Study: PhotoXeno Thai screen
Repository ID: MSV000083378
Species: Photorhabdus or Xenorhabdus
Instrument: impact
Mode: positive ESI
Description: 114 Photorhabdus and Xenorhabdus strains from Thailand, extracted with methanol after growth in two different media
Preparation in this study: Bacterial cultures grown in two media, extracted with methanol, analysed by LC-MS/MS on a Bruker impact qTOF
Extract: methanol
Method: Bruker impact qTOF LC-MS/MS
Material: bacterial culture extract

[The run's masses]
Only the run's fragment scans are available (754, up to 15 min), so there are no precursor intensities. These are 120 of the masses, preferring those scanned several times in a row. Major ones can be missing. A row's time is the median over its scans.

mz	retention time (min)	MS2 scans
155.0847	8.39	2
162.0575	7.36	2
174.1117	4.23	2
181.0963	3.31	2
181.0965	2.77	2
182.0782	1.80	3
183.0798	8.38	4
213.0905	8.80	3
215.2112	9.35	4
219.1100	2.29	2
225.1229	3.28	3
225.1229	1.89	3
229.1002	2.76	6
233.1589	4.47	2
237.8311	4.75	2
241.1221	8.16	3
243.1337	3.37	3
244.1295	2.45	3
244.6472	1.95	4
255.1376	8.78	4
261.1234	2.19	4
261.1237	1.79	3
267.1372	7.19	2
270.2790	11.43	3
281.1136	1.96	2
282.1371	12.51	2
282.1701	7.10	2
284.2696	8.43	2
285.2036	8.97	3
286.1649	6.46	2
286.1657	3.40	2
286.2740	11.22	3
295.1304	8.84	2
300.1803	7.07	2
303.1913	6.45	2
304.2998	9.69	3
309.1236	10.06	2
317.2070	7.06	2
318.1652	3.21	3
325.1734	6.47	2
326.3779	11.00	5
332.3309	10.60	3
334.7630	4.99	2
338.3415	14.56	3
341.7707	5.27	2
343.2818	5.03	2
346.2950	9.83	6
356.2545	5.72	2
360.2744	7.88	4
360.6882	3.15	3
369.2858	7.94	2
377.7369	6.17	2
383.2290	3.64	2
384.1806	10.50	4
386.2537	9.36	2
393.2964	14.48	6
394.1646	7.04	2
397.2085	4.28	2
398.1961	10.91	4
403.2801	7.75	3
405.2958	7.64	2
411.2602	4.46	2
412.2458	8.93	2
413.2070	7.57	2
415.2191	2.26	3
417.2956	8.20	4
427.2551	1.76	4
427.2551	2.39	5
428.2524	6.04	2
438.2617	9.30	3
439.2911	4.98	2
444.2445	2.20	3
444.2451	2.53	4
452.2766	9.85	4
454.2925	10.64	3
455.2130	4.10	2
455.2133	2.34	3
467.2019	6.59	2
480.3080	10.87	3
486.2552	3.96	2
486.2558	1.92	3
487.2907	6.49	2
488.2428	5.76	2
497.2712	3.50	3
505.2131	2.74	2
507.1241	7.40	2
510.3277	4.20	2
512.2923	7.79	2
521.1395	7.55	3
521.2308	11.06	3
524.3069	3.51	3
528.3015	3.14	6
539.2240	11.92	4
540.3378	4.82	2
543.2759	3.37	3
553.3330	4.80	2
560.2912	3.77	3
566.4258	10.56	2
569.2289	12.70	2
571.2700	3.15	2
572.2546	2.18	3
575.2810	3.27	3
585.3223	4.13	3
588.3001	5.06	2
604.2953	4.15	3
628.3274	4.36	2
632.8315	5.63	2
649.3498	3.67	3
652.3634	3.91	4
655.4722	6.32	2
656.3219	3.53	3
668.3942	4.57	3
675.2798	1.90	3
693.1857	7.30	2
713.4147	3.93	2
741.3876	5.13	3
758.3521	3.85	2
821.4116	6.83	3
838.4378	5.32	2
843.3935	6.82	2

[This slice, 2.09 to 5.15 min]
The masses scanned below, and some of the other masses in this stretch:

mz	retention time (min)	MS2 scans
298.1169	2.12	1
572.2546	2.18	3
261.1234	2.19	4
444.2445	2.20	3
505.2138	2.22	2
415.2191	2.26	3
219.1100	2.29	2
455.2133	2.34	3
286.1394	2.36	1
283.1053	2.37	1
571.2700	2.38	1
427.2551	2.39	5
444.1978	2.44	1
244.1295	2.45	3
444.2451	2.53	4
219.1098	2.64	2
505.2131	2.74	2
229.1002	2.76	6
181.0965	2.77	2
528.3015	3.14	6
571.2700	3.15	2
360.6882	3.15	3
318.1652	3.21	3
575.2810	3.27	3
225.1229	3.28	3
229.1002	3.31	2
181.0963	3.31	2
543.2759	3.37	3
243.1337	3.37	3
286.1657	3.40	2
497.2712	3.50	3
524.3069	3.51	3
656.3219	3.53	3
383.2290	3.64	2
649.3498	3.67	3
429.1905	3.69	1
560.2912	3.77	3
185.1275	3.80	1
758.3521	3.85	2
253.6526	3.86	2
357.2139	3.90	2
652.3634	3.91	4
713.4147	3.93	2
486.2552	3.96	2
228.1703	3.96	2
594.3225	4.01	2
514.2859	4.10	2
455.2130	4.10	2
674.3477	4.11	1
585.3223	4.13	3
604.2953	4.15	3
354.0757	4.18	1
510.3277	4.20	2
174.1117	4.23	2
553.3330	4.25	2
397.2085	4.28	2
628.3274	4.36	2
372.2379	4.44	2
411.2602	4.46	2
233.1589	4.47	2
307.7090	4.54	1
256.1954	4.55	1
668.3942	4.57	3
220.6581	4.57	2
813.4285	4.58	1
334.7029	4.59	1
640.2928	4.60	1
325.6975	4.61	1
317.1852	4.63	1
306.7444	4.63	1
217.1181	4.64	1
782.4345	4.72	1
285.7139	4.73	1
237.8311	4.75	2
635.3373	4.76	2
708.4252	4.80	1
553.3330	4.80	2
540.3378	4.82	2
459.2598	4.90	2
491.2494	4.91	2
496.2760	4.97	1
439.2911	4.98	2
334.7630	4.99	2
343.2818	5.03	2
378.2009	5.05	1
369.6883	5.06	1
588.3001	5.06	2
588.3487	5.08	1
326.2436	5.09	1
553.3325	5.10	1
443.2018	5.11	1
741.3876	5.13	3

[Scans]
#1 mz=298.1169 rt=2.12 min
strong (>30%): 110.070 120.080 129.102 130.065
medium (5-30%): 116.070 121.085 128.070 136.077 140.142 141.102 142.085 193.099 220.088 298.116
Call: Candidate ion formulas, none certain: C16H16N3O3+, score 0.75. Top candidate: [M+H]+ of C16H15N3O3. Under C16H16N3O3+: assigned product ions: 193.099 C15H13+, 130.065 C9H8N+, 128.070 C6H10NO2+, 116.070 C5H10NO2+, 110.070 C5H8N3+.

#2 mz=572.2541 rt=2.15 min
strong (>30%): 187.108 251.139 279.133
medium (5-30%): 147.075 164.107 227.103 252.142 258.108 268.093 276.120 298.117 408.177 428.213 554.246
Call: Mass differences fit H2O to 554.246. Candidate ion formulas, none certain: C25H44NNaO10P+, score 0.35.

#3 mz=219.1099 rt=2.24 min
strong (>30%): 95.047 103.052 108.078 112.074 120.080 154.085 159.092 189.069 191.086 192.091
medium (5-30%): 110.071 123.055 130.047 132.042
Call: Ion formula probably C12H15N2O2+. A better scan would help confirm this. Estimated probability 0.82.
Annotated peaks: 159.092 C10H11N2+ (C2H4O2 lost) | 154.085 C8H12NO2+ (C4H3N lost) | 132.042 C8H6NO+ (C4H9NO lost) | 123.055 C6H7N2O+ (C6H8O lost) | 112.074 C6H10NO+ | 103.052 C8H7+ | 95.047 C6H7O+

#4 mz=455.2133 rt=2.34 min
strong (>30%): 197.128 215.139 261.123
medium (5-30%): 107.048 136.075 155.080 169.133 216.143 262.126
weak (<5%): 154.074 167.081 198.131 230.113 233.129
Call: Ion C20H31N4O8+, likely [M+H]+ of C20H30N4O8; structure open. A better scan would help confirm this. Estimated probability 0.82.
Possible structures for C20H30N4O8 [M+H]+ (probability): CC(C)C(NC(=O)C1CCCN1C(=O)C(CCC(=O)O)NC(=O)C1CCC(=O)N1)C(=O)O (in silico) 0.11 | none of these 0.89
Annotated peaks: 197.128 C10H17N2O2+ | 169.133 C9H17N2O+ | 155.080 C7H11N2O2+ | 136.075 C8H10NO+ | 107.048 C7H7O+

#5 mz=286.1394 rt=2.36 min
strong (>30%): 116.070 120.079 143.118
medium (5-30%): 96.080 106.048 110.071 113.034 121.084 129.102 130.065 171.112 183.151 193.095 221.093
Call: Fragments with one fitting formula: 116.070 C5H10NO2+, 106.048 C3H8NO3+. Candidate ion formulas, none certain: C12H20N3O5+, score 0.47.

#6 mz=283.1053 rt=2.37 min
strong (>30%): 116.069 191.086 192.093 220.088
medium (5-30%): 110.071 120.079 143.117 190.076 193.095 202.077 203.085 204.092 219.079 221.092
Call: The ion is C14H16N2NaO3+. Another ion of the same compound would help confirm this.

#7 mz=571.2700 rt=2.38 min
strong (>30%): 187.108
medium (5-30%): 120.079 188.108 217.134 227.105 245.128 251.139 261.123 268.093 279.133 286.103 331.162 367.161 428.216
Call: Ion formula probably C24H39N6O10+. A better scan would help confirm this. Estimated probability 0.76.
Annotated peaks: 227.105 C15H15O2+ | 217.134 C13H17N2O+ | 187.108 C8H15N2O3+

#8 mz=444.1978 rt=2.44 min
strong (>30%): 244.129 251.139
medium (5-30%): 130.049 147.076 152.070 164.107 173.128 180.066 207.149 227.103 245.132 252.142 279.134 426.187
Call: Mass differences fit H2O to 426.187. Candidate ion formulas, none certain: C19H30N3O9+, score 0.08.

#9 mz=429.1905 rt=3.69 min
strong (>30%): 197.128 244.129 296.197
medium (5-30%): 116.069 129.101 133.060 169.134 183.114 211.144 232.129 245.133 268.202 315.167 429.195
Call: Fragments with one fitting formula: 116.069 C5H10NO2+.

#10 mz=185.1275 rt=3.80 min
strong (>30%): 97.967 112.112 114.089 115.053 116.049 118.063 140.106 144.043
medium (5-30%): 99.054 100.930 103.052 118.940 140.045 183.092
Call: Ion formula probably C9H17N2O2+. A better scan would help confirm this. Much of the strong signal is not assigned to this ion.

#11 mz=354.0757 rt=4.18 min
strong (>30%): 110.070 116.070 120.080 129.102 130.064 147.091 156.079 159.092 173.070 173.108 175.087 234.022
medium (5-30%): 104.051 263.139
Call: Fragments with one fitting formula: 116.070 C5H10NO2+. Candidate ion formulas, none certain: C11H20N3O6S2+, score 0.45; C14H16N3O6S+, score 0.17.

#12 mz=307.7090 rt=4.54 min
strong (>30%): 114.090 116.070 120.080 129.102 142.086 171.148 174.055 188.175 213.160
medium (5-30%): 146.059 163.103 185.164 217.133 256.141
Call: No annotation.

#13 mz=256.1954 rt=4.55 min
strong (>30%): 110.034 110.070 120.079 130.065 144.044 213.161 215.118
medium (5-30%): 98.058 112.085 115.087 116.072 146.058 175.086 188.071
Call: No annotation.

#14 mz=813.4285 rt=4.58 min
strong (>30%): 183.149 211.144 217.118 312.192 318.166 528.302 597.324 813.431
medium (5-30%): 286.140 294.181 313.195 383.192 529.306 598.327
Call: Ion C36H61N8O13+, likely [M+H]+ of C36H60N8O13; structure open. Estimated probability 0.81.
Annotated peaks: 813.431 C36H61N8O13+ precursor | 183.149 C10H19N2O+

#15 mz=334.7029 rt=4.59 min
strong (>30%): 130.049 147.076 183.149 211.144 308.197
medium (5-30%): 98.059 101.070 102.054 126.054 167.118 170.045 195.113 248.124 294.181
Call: Fragments with one fitting formula: 102.054 C4H8NO2+, 101.070 C4H9N2O+.

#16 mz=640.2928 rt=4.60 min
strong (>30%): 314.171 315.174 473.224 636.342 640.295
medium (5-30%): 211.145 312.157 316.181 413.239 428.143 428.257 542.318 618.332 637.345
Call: Ion C25H47N5O12P+, likely [M+H]+ of C25H46N5O12P; structure open. A better scan would help confirm this. Estimated probability 0.82.
Annotated peaks: 640.295 C25H47N5O12P+ precursor | 542.318 C25H44N5O8+ (H3PO4 lost)

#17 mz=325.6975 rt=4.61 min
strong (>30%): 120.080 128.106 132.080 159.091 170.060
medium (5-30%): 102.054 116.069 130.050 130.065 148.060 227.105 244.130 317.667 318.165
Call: Fragments with one fitting formula: 116.069 C5H10NO2+, 102.054 C4H8NO2+.

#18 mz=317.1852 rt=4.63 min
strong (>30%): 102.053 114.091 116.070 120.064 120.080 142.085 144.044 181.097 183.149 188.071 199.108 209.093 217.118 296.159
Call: Fragments with one fitting formula: 116.070 C5H10NO2+, 102.053 C4H8NO2+. Candidate ion formulas, none certain: C18H25N2O3+, score 0.15.

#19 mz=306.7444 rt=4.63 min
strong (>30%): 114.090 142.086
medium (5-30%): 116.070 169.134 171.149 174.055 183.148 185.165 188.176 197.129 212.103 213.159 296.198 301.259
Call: No annotation.

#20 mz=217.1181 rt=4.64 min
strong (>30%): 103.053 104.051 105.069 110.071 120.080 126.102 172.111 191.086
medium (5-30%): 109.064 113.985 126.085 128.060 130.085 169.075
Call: No confident match or formula.

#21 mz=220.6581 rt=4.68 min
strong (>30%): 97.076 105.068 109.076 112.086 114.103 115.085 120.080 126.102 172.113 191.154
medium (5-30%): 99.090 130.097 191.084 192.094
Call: Unknown.

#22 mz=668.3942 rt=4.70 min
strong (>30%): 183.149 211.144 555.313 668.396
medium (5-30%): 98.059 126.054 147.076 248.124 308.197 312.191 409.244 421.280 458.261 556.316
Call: Tentatively CCC(C)C(N)C(=O)N1CCCC1C(=O)N1CCCC1C(=O)NC(CC(C)C)C(=O)NC(C(=O)NC(CCC(N)=O)C(=O)O)C(C)O or a related isomer (C31H53N7O9, [M+H]+). Estimated probability 0.52. Likely class: Polypeptides.
Possible structures for C31H53N7O9 [M+H]+ (probability): CCC(C)C(N)C(=O)N1CCCC1C(=O)N1CCCC1C(=O)NC(CC(C)C)C(=O)NC(C(=O)NC(CCC(N)=O)C(=O)O)C(C)O 0.24 | none of these 0.76
Annotated peaks: 668.396 C31H54N7O9+ precursor | 183.149 C10H19N2O+ | 147.076 C5H11N2O3+ | 126.054 C6H8NO2+ | 98.059 C5H8NO+

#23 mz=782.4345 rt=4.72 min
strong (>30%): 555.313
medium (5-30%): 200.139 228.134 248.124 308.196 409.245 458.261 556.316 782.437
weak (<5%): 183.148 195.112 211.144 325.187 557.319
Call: Tentatively CCC(C)C(NC(=O)C(N)CC(N)=O)C(=O)N1CCCC1C(=O)N1CCCC1C(=O)NC(CC(C)C)C(=O)NC(C(=O)NC(CCC(N)=O)C(=O)O)C(C)O or a related isomer (C35H59N9O11, [M+H]+). Estimated probability 0.52. Likely class: Polypeptides.
Possible structures for C35H59N9O11 [M+H]+ (probability): CCC(C)C(NC(=O)C(N)CC(N)=O)C(=O)N1CCCC1C(=O)N1CCCC1C(=O)NC(CC(C)C)C(=O)NC(C(=O)NC(CCC(N)=O)C(=O)O)C(C)O 0.26 | none of these 0.74

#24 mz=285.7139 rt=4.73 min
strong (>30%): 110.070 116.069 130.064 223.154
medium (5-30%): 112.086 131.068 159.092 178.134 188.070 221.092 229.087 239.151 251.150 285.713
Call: No confident match or formula.

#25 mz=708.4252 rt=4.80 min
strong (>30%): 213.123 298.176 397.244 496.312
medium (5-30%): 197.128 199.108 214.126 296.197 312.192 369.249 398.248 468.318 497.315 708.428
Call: Likely CC(C)C(NC(=O)C(NC(=O)C1CCCN1C(=O)C(N)C(C)O)C(C)C)C(=O)NC(C(=O)N1CCCC1C(=O)N1CCCC1C(=O)O)C(C)C or a close isomer (C34H57N7O9, [M+H]+). Estimated probability 0.78. Likely class: Polypeptides.
Annotated peaks: 708.428 C34H58N7O9+ precursor | 197.128 C10H17N2O2+

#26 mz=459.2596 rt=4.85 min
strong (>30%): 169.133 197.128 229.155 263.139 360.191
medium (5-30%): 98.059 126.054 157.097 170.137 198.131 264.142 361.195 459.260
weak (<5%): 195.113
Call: Ion C24H35N4O5+, likely [M+H]+ of C24H34N4O5; structure open. Estimated probability 0.89. Likely class: Polypeptides. A better scan would help confirm this.
Possible structures for C24H34N4O5 [M+H]+ (probability): CC(C)C(N)C(=O)N1CCCC1C(=O)N1CCCC1C(=O)NC(Cc1ccccc1)C(=O)O (in silico) 0.19 | none of these 0.81
Annotated peaks: 459.260 C24H35N4O5+ precursor | 197.128 C10H17N2O2+ | 169.133 C9H17N2O+ | 157.097 C7H13N2O2+ | 126.054 C6H8NO2+ | 98.059 C5H8NO+

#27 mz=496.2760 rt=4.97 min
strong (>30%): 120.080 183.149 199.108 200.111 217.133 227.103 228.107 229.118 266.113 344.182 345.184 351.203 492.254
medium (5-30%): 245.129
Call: Ion C23H38N5O7+, likely [M+H]+ of C23H37N5O7; structure open. A better scan would help confirm this. Estimated probability 0.79.
Possible structures for C23H37N5O7 [M+H]+ (probability): CCC(C)C(NC(=O)C1CCCN1C(=O)CNC(=O)C1CCC(=O)N1)C(=O)NC(C(=O)O)C(C)C (in silico) 0.11 | CC(C)CC(NC(=O)C1CCCN1C(=O)CNC(=O)C1CCC(=O)N1)C(=O)NC(C(=O)O)C(C)C (in silico) 0.03 | none of these 0.86
Annotated peaks: 345.184 C17H29O7+ | 229.118 C10H17N2O4+ | 217.133 C13H17N2O+ | 200.111 C7H14N5O2+ | 199.108 C9H15N2O3+ | 183.149 C10H19N2O+

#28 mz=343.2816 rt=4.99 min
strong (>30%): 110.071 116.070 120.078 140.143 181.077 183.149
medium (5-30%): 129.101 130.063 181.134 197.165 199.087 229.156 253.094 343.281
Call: Ion formula probably C16H35N6O2+. A better scan would help confirm this. Estimated probability 0.67.
Annotated peaks: 343.281 C16H35N6O2+ precursor | 197.165 C11H21N2O+ | 183.149 C10H19N2O+ | 181.134 C10H17N2O+ | 181.077 C12H9N2+ | 140.143 C9H18N+ | 130.063 C9H8N+ | 129.101 C6H13N2O+ | 116.070 C5H10NO2+ | 110.071 C5H8N3+

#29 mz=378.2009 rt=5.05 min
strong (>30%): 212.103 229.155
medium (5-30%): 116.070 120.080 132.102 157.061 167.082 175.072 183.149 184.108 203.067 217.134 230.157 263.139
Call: Ion formula probably C19H28N3O5+. A better scan would help confirm this. Estimated probability 0.80.
Annotated peaks: 263.139 C14H19N2O3+ | 217.134 C13H17N2O+ | 183.149 C10H19N2O+ | 175.072 C6H11N2O4+ | 167.082 C8H11N2O2+ | 157.061 C6H9N2O3+ | 132.102 C6H14NO2+ | 116.070 C5H10NO2+

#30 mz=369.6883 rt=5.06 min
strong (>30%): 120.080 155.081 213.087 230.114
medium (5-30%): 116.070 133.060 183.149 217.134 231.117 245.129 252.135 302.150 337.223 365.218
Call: Fragments with one fitting formula: 116.070 C5H10NO2+.

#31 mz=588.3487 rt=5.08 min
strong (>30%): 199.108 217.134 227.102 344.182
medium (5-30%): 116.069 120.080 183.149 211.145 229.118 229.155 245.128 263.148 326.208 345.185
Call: Ion formula probably C29H46N7O6+. A better scan would help confirm this. Estimated probability 0.71.
Annotated peaks: 217.134 C13H17N2O+ | 183.149 C10H19N2O+ | 116.069 C5H10NO2+

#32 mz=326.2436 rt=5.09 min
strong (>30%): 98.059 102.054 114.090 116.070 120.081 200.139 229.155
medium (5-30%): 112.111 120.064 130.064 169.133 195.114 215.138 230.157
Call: Fragments with one fitting formula: 120.064 C4H10NO3+, 116.070 C5H10NO2+, 112.111 C7H14N+, 102.054 C4H8NO2+. Candidate ion formulas, none certain: C15H37NO4P+, score 0.15.

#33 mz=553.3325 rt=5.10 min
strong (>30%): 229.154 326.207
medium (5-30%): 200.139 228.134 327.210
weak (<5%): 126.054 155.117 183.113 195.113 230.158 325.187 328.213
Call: Tentatively CCC(C)C(NC(=O)C(N)CC(N)=O)C(=O)N1CCCC1C(=O)N1CCCC1C(=O)NC(CC(C)C)C(=O)O or a related isomer (C26H44N6O7, [M+H]+). Estimated probability 0.52. Likely class: Polypeptides. A better scan would help confirm this.

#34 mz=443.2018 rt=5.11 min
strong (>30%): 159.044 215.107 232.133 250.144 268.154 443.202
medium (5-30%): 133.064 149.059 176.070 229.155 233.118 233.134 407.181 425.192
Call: Likely Amicoumacin B, CC(C)CC(NC(=O)C(O)C(O)C(N)CC(=O)O)C(O)Cc1cccc(O)c1C(=O)O (C20H30N2O9, [M+H]+). Estimated probability 0.74. Likely class: Carboxylic acids and derivatives.
Possible structures for C20H30N2O9 [M+H]+ (probability): Amicoumacin B, CC(C)CC(NC(=O)C(O)C(O)C(N)CC(=O)O)C(O)Cc1cccc(O)c1C(=O)O 0.74 | none of these 0.26
Annotated peaks: 443.202 C20H31N2O9+ precursor | 425.192 C20H29N2O8+ (H2O lost) | 407.181 C20H27N2O7+ (2 H2O lost) | 268.154 C14H22NO4+ (*NC(CC(C)C)C(O)Cc1cccc(O)c1C(=O)O) | 250.144 C14H20NO3+ | 232.133 C14H18NO2+ | 215.107 C14H15O2+ | 176.070 C10H10NO2+ | 159.044 C10H7O2+ | 149.059 C9H9O2+ | 133.064 C9H9O+

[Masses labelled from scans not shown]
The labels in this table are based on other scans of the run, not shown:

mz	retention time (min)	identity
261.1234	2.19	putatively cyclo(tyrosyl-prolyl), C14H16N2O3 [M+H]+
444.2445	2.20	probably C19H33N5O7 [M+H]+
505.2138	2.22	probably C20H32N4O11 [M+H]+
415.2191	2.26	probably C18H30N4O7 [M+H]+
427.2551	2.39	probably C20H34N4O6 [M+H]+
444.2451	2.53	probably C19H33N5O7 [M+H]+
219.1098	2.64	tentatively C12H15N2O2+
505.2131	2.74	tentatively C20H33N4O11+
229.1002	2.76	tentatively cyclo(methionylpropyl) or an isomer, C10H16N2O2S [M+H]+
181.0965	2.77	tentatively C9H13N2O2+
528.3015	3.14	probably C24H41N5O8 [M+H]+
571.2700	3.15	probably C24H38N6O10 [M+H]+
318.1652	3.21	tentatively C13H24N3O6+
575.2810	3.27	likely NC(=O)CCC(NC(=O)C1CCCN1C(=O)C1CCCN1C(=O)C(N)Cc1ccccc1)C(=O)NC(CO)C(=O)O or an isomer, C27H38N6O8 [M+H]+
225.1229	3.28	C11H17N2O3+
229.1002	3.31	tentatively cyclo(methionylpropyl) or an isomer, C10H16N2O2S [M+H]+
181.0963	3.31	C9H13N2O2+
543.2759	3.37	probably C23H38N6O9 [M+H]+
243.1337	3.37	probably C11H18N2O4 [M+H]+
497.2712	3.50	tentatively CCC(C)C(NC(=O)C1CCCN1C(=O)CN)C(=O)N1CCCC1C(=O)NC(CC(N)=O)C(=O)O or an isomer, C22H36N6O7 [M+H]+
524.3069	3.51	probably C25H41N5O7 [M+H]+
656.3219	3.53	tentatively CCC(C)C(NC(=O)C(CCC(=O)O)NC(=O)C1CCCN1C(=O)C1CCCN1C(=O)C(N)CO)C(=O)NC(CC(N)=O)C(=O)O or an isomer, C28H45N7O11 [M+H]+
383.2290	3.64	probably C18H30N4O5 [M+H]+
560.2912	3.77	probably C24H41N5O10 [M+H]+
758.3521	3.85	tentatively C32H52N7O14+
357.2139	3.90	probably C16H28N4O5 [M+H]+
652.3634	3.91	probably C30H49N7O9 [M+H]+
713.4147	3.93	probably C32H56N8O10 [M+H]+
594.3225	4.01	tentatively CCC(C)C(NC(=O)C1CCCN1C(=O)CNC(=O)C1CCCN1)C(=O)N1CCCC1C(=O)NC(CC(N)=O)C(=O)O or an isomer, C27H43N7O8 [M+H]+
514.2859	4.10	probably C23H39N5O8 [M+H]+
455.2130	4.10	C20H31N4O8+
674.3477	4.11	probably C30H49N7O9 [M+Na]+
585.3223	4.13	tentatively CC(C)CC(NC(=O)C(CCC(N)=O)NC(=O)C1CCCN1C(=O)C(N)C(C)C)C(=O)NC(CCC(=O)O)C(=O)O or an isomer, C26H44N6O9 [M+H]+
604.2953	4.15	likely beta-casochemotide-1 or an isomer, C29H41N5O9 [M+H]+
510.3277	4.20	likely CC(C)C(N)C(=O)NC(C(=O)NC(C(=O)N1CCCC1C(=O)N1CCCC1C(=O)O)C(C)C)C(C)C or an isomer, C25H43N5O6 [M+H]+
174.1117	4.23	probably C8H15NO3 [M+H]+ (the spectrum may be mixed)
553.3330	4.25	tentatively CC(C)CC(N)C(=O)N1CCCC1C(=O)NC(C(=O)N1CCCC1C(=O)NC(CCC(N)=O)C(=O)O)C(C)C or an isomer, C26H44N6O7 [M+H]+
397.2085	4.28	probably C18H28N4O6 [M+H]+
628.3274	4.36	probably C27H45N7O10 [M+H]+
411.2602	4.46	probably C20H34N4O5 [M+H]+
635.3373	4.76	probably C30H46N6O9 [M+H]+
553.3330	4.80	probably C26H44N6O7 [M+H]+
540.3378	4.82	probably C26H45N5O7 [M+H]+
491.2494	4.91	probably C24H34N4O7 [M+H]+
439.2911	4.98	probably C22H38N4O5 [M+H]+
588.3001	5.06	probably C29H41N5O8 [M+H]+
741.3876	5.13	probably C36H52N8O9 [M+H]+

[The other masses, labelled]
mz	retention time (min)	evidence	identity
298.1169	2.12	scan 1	unlabelled
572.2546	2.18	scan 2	unlabelled
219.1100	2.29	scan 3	tentatively C12H15N2O2+
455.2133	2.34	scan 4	probably C20H30N4O8 [M+H]+
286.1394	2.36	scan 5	unlabelled
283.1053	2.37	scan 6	probably C14H16N2NaO3+
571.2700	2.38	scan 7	tentatively C24H39N6O10+
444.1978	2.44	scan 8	unlabelled
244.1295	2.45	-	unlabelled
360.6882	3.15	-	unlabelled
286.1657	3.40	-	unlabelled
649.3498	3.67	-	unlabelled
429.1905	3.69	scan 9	unlabelled
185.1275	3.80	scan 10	tentatively C9H17N2O2+ (the spectrum may be mixed)
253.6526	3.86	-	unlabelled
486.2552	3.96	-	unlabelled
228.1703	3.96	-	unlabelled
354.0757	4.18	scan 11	unlabelled
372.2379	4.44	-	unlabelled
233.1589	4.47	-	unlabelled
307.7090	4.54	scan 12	unlabelled
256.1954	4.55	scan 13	unlabelled
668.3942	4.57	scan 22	tentatively CCC(C)C(N)C(=O)N1CCCC1C(=O)N1CCCC1C(=O)NC(CC(C)C)C(=O)NC(C(=O)NC(CCC(N)=O)C(=O)O)C(C)O or an isomer, C31H53N7O9 [M+H]+
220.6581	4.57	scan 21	unlabelled
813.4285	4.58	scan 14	probably C36H60N8O13 [M+H]+
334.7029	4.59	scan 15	unlabelled
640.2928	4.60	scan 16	probably C25H46N5O12P [M+H]+
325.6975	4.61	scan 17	unlabelled
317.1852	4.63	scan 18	unlabelled
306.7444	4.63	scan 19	unlabelled
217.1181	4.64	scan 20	unlabelled
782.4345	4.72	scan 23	tentatively CCC(C)C(NC(=O)C(N)CC(N)=O)C(=O)N1CCCC1C(=O)N1CCCC1C(=O)NC(CC(C)C)C(=O)NC(C(=O)NC(CCC(N)=O)C(=O)O)C(C)O or an isomer, C35H59N9O11 [M+H]+
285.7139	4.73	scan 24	unlabelled
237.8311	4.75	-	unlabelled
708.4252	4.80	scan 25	likely CC(C)C(NC(=O)C(NC(=O)C1CCCN1C(=O)C(N)C(C)O)C(C)C)C(=O)NC(C(=O)N1CCCC1C(=O)N1CCCC1C(=O)O)C(C)C or an isomer, C34H57N7O9 [M+H]+
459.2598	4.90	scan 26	probably C24H34N4O5 [M+H]+
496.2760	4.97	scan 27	probably C23H37N5O7 [M+H]+
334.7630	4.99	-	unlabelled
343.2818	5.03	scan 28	tentatively C16H35N6O2+
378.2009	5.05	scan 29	tentatively C19H28N3O5+
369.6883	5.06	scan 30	unlabelled
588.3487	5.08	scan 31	tentatively C29H46N7O6+
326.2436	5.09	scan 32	unlabelled
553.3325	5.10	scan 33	tentatively CCC(C)C(NC(=O)C(N)CC(N)=O)C(=O)N1CCCC1C(=O)N1CCCC1C(=O)NC(CC(C)C)C(=O)O or an isomer, C26H44N6O7 [M+H]+
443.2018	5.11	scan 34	likely Amicoumacin B, C20H30N2O9 [M+H]+